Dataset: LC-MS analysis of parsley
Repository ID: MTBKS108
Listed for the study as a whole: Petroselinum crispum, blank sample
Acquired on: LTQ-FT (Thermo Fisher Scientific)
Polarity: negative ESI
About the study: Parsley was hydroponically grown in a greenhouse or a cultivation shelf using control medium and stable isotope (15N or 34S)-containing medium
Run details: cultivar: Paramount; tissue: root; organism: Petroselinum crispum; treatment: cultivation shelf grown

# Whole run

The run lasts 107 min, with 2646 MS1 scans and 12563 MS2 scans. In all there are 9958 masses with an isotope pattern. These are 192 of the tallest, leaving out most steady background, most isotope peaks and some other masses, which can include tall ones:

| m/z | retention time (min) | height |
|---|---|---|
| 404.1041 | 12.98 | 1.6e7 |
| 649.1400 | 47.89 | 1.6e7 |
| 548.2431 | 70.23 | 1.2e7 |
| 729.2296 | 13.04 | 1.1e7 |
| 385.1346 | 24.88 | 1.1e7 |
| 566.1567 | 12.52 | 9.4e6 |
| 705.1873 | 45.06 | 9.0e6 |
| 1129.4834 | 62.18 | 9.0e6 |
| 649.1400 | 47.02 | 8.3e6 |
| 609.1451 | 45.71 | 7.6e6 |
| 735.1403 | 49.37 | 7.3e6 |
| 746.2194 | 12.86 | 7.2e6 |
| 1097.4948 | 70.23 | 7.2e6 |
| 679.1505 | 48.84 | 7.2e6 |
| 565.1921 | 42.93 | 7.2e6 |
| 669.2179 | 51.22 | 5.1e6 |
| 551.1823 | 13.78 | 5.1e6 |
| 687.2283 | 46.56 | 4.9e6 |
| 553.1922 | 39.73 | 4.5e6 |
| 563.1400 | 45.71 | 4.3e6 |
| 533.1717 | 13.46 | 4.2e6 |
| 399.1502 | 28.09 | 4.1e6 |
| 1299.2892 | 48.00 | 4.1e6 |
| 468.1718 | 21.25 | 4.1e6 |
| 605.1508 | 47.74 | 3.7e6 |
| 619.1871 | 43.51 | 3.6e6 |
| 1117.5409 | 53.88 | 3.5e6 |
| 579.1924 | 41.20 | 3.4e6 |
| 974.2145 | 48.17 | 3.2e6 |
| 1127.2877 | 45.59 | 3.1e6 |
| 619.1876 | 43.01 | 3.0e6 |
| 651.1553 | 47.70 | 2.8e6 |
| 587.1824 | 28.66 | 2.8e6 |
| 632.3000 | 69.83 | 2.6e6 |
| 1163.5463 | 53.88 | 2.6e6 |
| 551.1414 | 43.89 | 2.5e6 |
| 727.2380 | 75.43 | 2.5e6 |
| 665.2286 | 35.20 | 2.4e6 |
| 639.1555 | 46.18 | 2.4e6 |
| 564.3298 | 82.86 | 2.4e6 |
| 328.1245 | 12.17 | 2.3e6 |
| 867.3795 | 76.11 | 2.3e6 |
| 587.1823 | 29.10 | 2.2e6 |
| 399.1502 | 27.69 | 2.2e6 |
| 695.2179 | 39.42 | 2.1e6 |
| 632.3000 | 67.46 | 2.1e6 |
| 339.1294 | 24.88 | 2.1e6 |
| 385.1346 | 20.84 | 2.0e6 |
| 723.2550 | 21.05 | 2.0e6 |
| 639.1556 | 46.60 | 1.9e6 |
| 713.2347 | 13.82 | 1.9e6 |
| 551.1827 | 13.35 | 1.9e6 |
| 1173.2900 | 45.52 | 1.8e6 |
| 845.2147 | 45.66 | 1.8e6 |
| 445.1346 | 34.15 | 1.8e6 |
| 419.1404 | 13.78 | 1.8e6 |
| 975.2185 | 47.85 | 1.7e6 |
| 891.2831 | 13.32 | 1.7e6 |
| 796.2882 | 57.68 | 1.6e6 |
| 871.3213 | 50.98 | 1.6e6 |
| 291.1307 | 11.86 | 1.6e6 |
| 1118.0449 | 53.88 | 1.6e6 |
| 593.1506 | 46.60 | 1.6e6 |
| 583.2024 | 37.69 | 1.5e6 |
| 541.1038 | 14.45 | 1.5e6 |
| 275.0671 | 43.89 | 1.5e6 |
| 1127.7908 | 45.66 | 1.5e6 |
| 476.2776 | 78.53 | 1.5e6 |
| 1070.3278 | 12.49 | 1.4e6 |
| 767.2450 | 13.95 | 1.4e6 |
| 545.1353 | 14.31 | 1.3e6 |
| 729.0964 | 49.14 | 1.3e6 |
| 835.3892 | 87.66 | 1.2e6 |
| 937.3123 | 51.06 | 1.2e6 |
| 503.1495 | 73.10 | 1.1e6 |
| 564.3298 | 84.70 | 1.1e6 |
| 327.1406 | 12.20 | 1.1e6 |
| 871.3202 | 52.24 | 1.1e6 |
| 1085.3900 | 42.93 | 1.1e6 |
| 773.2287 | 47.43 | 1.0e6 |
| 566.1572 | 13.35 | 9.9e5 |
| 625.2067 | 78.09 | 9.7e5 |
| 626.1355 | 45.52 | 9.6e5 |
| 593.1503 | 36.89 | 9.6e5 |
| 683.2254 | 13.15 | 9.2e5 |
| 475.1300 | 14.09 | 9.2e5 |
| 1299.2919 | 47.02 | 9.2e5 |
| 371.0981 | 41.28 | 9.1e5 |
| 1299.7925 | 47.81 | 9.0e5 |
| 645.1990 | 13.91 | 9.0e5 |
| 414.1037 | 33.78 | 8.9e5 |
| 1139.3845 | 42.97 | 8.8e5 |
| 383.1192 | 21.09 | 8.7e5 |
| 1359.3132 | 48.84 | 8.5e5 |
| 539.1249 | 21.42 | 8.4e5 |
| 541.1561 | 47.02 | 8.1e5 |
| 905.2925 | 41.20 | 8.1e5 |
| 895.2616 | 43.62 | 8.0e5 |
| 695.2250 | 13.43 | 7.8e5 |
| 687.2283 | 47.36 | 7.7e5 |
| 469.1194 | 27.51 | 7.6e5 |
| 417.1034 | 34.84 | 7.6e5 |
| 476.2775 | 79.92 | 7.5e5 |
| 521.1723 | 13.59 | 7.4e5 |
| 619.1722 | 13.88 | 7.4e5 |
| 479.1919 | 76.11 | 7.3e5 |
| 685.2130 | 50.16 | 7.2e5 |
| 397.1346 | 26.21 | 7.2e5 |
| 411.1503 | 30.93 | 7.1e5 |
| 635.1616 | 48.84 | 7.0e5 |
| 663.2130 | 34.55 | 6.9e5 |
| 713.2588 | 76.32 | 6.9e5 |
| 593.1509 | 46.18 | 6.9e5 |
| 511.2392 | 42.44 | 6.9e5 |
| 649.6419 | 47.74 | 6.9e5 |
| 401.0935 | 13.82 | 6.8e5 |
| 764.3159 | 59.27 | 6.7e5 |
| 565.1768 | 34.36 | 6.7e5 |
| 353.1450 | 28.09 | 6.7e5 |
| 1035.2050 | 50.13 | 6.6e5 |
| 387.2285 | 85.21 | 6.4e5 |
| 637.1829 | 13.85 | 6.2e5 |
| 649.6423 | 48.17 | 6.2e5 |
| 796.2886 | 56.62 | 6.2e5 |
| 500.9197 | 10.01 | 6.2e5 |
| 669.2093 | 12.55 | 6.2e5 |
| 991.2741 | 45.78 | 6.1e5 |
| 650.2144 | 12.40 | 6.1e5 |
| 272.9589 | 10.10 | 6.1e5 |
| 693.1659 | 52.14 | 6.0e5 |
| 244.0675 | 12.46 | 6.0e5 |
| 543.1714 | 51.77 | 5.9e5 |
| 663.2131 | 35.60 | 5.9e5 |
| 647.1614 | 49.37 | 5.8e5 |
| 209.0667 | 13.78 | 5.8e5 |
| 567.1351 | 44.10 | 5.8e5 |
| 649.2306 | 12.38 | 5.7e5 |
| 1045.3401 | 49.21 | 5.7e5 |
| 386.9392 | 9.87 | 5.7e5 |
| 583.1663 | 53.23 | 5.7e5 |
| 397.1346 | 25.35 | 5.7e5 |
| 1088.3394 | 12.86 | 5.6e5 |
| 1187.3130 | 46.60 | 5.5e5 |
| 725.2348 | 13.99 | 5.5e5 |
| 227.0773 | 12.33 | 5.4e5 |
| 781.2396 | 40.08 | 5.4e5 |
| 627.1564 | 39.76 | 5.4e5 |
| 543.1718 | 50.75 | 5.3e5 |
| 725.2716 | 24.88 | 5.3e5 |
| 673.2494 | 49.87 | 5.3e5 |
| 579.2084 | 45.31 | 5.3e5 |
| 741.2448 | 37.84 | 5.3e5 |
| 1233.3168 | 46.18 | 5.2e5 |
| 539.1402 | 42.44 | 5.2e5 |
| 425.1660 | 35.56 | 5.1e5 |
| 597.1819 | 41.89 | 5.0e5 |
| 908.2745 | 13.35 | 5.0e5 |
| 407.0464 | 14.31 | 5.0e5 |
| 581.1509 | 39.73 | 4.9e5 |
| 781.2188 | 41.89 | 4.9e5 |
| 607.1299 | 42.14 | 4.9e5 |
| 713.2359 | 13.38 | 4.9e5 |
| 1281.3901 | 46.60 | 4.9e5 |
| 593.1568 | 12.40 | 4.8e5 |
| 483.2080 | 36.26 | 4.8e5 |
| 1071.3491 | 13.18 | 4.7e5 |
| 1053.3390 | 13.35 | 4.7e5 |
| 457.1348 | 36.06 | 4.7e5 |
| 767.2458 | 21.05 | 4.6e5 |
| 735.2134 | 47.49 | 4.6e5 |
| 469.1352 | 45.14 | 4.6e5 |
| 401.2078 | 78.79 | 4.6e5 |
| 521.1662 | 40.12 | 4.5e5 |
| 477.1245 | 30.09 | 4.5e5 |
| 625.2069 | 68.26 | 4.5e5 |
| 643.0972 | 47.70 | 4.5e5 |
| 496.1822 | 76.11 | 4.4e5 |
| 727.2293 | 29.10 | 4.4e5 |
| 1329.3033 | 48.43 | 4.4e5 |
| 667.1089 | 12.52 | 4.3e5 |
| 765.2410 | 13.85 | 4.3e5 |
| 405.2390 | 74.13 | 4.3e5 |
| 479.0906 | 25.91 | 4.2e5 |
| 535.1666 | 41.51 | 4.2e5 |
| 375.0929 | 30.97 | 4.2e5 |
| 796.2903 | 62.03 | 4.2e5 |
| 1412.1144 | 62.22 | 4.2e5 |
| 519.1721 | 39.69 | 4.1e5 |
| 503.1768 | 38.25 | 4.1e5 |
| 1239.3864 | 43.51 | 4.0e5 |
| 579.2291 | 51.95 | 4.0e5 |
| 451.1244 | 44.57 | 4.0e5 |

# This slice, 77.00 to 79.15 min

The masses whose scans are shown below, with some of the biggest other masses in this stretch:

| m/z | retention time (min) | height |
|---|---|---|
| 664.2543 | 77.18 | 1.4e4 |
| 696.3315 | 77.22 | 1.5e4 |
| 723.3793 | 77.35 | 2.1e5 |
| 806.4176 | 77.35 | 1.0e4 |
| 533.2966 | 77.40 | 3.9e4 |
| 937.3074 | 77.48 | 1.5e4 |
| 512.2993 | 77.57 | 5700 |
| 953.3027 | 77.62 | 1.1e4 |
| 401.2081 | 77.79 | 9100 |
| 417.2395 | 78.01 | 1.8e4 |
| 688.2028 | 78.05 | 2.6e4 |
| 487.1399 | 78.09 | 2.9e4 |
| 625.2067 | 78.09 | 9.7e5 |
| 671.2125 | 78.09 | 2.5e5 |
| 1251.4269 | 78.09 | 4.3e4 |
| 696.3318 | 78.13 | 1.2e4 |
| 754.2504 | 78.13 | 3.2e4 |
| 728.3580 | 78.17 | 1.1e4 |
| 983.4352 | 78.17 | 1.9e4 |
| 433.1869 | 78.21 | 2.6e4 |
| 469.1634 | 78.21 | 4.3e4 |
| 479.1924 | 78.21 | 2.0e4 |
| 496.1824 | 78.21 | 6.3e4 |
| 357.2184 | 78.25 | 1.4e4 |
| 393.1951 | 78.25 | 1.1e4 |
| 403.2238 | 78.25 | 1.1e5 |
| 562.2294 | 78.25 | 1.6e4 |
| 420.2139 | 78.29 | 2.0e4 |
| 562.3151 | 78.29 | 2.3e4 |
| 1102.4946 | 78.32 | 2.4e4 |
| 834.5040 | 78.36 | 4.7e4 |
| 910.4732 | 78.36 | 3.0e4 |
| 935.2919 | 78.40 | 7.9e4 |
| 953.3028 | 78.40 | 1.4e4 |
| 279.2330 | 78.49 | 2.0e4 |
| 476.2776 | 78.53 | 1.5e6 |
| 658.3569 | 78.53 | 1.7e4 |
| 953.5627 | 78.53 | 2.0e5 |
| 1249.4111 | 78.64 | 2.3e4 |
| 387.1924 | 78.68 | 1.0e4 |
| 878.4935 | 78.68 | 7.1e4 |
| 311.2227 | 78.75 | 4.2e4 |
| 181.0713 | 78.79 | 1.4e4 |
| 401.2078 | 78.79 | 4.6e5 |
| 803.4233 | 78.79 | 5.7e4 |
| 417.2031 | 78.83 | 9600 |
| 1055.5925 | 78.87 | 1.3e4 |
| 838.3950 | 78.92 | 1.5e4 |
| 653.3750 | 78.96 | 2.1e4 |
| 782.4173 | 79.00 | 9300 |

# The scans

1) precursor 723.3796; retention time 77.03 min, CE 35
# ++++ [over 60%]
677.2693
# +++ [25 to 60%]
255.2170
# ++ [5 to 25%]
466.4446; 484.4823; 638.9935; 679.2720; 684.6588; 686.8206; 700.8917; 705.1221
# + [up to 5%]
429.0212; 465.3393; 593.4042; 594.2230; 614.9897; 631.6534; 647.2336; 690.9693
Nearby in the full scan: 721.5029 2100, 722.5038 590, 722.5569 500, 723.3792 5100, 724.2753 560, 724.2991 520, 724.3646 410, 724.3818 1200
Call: Ion formula probably C34H59O16-. This scan alone may not settle the call. Some main peaks are unassigned, so the spectrum may be mixed.

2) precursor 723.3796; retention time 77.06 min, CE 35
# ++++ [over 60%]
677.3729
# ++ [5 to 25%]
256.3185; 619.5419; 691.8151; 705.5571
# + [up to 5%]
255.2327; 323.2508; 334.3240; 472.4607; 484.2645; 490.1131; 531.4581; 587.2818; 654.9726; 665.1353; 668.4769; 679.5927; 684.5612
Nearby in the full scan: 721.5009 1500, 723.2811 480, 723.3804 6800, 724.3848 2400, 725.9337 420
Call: Ion formula probably C34H59O16-.
Assigned peaks: 677.3729: C33H57O14- (CH2O2 lost) | 255.2327: C16H31O2-

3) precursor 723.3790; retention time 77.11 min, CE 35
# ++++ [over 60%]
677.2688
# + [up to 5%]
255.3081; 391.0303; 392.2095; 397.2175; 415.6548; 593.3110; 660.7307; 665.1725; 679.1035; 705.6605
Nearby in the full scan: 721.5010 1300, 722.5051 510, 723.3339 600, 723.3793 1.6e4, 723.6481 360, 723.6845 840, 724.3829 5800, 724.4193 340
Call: Ion formula probably C34H59O16-. This scan alone may not settle the call. Some main peaks are unassigned, so the spectrum may be mixed.

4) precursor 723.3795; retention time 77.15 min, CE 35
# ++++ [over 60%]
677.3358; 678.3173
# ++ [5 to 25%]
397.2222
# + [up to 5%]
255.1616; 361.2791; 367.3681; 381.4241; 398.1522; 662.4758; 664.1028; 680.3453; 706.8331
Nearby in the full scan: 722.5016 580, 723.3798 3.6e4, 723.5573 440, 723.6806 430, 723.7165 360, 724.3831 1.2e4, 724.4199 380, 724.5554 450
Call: Ion formula probably C34H59O16-. This scan alone may not settle the call. Some main peaks are unassigned, so the spectrum may be mixed.

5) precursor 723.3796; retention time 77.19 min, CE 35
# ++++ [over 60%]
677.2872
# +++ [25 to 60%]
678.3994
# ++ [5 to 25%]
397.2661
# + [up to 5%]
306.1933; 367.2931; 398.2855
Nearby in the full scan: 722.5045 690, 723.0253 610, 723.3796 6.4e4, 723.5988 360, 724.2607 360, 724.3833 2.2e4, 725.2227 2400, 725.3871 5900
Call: Ion formula probably C34H59O16-. This scan alone may not settle the call. Some main peaks are unassigned, so the spectrum may be mixed.

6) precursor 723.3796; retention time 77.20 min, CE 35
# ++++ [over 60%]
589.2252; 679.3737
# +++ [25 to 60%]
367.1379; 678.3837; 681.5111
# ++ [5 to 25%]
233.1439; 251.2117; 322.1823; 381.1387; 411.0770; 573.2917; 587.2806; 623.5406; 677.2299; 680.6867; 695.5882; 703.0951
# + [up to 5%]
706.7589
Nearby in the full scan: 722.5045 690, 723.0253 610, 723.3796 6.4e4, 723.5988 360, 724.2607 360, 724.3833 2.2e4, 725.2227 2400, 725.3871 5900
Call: Ion formula probably C34H59O16-. This scan alone may not settle the call. Some main peaks are unassigned, so the spectrum may be mixed.

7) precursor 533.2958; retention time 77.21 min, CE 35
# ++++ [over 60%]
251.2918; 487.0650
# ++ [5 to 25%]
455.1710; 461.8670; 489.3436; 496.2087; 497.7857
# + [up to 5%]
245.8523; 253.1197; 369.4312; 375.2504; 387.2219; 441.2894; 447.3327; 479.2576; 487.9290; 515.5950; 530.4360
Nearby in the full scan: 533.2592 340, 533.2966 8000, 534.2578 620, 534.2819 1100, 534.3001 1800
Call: Composition C26H45O11-; not identified further. This scan alone may not settle the call. Some main peaks are unassigned, so the spectrum may be mixed.

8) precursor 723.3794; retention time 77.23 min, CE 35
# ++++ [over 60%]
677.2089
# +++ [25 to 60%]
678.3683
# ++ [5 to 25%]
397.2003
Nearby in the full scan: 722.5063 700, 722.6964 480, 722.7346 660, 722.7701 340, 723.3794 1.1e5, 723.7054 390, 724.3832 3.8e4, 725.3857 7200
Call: Ion formula probably C34H59O16-. This scan alone may not settle the call. Some main peaks are unassigned, so the spectrum may be mixed.

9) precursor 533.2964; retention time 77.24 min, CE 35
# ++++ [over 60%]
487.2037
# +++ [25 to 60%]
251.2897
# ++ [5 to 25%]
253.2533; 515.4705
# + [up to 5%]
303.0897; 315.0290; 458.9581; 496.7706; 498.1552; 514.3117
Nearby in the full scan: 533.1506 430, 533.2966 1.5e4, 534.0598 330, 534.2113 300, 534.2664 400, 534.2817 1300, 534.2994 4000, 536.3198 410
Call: Composition C26H45O11-; not identified further. This scan alone may not settle the call. Some main peaks are unassigned, so the spectrum may be mixed.

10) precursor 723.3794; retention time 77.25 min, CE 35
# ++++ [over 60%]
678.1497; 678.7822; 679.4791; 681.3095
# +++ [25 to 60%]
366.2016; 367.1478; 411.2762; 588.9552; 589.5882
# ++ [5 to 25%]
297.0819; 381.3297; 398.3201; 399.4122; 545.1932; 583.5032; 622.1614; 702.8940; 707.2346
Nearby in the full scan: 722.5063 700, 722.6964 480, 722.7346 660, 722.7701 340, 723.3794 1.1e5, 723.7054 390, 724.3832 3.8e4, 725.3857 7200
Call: Ion formula probably C34H59O16-. This scan alone may not settle the call. Some main peaks are unassigned, so the spectrum may be mixed.

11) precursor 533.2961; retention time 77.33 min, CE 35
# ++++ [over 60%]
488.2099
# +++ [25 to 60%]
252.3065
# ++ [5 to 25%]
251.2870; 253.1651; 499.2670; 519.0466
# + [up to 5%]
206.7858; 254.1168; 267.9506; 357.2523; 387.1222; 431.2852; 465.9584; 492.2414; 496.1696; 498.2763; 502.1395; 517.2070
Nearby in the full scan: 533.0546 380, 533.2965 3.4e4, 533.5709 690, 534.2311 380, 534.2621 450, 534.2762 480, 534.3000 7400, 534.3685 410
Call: Composition C26H45O11-; not identified further. This scan alone may not settle the call. Some main peaks are unassigned, so the spectrum may be mixed.

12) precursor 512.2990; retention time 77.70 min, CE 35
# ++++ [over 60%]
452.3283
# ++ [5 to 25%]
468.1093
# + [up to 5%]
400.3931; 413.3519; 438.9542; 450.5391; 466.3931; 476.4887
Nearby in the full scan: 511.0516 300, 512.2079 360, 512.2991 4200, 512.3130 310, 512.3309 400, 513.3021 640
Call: Ion formula probably C23H47NO9P-. This scan alone may not settle the call. Some main peaks are unassigned, so the spectrum may be mixed.

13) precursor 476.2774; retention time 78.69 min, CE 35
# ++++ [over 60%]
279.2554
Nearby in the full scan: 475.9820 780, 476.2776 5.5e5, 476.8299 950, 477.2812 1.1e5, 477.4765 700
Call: Composition C23H43NO7P-; not identified further. This scan alone may not settle the call.

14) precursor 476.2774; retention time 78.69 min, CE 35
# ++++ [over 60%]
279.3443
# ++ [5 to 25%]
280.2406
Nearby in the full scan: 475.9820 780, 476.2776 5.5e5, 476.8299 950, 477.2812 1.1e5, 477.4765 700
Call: Composition C23H43NO7P-; not identified further. This scan alone may not settle the call. Some main peaks are unassigned, so the spectrum may be mixed.

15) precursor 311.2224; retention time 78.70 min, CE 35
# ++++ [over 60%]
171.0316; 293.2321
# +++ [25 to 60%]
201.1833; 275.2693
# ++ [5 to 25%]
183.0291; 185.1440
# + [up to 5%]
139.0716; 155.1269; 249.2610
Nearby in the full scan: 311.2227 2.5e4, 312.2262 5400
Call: Ion formula probably C18H31O4-. Some main peaks are unassigned, so the spectrum may be mixed.

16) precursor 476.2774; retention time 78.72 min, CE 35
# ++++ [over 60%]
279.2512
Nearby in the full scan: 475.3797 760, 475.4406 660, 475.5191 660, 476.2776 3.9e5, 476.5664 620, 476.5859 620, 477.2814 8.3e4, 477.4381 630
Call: Composition C23H43NO7P-; not identified further. This scan alone may not settle the call.

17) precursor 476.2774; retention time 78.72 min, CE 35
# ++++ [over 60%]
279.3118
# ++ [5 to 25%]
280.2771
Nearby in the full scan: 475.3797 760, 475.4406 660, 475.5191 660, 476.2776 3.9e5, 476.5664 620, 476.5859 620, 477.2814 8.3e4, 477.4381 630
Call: Composition C23H43NO7P-; not identified further. This scan alone may not settle the call.

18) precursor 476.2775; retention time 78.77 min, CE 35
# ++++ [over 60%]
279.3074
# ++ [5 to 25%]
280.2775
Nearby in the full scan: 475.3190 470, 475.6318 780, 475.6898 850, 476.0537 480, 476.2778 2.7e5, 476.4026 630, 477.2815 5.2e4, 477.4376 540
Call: Composition C23H43NO7P-; not identified further. This scan alone may not settle the call.

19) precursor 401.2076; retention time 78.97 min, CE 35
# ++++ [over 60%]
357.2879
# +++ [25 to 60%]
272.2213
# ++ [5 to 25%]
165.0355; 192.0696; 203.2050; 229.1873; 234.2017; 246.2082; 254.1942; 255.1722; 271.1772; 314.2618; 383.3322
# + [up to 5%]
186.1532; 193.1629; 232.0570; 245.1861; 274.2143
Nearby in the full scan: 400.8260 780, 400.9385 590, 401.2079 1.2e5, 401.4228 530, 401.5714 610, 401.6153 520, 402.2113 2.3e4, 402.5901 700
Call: Composition C22H29N2O5-; not identified further. This scan alone may not settle the call. Some main peaks are unassigned, so the spectrum may be mixed.

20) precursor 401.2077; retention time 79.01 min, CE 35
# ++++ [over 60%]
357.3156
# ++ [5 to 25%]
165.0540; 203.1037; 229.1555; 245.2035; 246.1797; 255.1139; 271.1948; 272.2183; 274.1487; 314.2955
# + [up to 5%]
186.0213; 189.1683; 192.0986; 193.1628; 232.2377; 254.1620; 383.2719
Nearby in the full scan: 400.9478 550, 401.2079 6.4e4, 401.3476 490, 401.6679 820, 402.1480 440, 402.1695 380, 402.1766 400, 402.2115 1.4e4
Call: Composition C22H29N2O5-; not identified further. This scan alone may not settle the call. Some main peaks are unassigned, so the spectrum may be mixed.

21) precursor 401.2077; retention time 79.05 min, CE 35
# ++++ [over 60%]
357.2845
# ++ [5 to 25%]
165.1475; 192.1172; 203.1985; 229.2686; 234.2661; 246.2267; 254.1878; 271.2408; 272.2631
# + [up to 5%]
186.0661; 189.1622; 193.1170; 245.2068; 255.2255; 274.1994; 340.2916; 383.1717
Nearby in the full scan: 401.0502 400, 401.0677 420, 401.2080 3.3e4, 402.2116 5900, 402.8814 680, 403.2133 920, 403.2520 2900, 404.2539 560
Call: Composition C22H29N2O5-; not identified further. This scan alone may not settle the call. Some main peaks are unassigned, so the spectrum may be mixed.

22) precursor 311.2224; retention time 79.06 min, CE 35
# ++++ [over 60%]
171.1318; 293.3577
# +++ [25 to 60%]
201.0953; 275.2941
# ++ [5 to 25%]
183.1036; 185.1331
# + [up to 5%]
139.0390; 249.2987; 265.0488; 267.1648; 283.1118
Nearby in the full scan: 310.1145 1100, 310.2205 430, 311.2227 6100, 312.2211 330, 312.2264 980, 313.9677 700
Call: Ion formula probably C18H31O4-. Some main peaks are unassigned, so the spectrum may be mixed.

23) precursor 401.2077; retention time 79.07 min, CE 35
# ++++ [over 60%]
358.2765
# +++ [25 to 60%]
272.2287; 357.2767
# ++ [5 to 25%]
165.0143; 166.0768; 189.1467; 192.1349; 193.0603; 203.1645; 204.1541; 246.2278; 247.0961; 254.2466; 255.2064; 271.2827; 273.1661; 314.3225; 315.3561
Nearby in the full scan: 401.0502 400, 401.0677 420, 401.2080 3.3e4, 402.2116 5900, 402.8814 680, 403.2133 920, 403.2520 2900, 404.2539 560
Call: Composition C22H29N2O5-; not identified further. This scan alone may not settle the call. Some main peaks are unassigned, so the spectrum may be mixed.

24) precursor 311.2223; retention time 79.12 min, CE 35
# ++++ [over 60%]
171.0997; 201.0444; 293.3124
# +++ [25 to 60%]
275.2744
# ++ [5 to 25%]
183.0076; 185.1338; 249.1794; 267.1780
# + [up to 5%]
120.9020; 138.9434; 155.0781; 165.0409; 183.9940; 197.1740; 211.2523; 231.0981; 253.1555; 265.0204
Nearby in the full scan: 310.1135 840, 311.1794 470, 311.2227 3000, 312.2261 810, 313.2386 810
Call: Ion formula probably C18H31O4-. Some main peaks are unassigned, so the spectrum may be mixed.

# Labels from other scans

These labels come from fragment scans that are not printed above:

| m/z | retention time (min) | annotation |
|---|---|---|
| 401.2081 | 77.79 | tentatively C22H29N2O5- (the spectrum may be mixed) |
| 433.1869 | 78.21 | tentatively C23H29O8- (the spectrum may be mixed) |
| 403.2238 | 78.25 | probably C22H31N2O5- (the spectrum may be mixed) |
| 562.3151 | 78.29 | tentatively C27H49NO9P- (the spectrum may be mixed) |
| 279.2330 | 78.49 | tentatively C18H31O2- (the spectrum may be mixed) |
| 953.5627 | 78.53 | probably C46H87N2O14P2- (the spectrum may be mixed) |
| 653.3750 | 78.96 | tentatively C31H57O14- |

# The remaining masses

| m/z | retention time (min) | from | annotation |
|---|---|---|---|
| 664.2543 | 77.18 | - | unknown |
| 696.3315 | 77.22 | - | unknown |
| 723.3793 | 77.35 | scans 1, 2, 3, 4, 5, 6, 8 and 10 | tentatively C34H59O16- (the spectrum may be mixed) |
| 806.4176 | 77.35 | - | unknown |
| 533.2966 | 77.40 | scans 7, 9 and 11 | probably C26H45O11- (the spectrum may be mixed) |
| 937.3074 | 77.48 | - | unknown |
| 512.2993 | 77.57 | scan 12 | tentatively C23H47NO9P- (the spectrum may be mixed) |
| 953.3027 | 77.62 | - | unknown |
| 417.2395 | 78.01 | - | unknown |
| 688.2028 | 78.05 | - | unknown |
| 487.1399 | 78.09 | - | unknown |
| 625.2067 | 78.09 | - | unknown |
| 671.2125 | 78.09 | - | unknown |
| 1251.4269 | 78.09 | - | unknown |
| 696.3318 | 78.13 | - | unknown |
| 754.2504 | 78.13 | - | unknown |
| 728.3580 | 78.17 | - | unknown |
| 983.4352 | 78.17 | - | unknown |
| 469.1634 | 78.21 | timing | probably [M+Cl]- of the molecule that gives 433.1869 (tentatively C23H30O8) |
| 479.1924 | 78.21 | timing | probably [M+HCOO]- of the molecule that gives 433.1869 (tentatively C23H30O8) |
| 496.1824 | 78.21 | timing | probably [M+NO3]- of the molecule that gives 433.1869 (tentatively C23H30O8) |
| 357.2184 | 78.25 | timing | probably [M-H]- of the molecule that gives 403.2238 (C21H30N2O3) |
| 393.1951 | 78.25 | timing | probably [M+Cl]- of the molecule that gives 403.2238 (C21H30N2O3) |
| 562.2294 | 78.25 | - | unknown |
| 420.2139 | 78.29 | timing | probably [M+NO3]- of the molecule that gives 403.2238 (C21H30N2O3) |
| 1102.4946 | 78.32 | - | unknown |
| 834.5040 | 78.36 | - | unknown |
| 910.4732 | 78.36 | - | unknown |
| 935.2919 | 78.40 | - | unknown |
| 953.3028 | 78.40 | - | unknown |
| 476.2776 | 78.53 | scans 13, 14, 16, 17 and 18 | probably C23H43NO7P- |
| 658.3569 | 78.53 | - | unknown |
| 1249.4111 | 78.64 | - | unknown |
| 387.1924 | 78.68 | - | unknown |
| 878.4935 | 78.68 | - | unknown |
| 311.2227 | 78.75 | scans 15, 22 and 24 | tentatively C18H31O4- (the spectrum may be mixed) |
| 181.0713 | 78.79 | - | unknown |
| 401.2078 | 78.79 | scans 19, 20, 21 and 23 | probably C22H29N2O5- (the spectrum may be mixed) |
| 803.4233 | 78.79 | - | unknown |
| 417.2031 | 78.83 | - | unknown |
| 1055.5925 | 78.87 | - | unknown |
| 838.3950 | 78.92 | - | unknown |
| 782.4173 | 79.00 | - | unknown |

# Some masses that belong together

- At 78.21 min, 4 masses probably come from one molecule, C23H30O8: 433.1869 [M-H]-, 479.1924 [M+HCOO]-, 469.1634 [M+Cl]- and 496.1824 [M+NO3]-.
- At 78.25 min, 4 masses probably come from one molecule, C21H30N2O3: 403.2238 [M+HCOO]-, 357.2184 [M-H]-, 393.1951 [M+Cl]- and 420.2139 [M+NO3]-.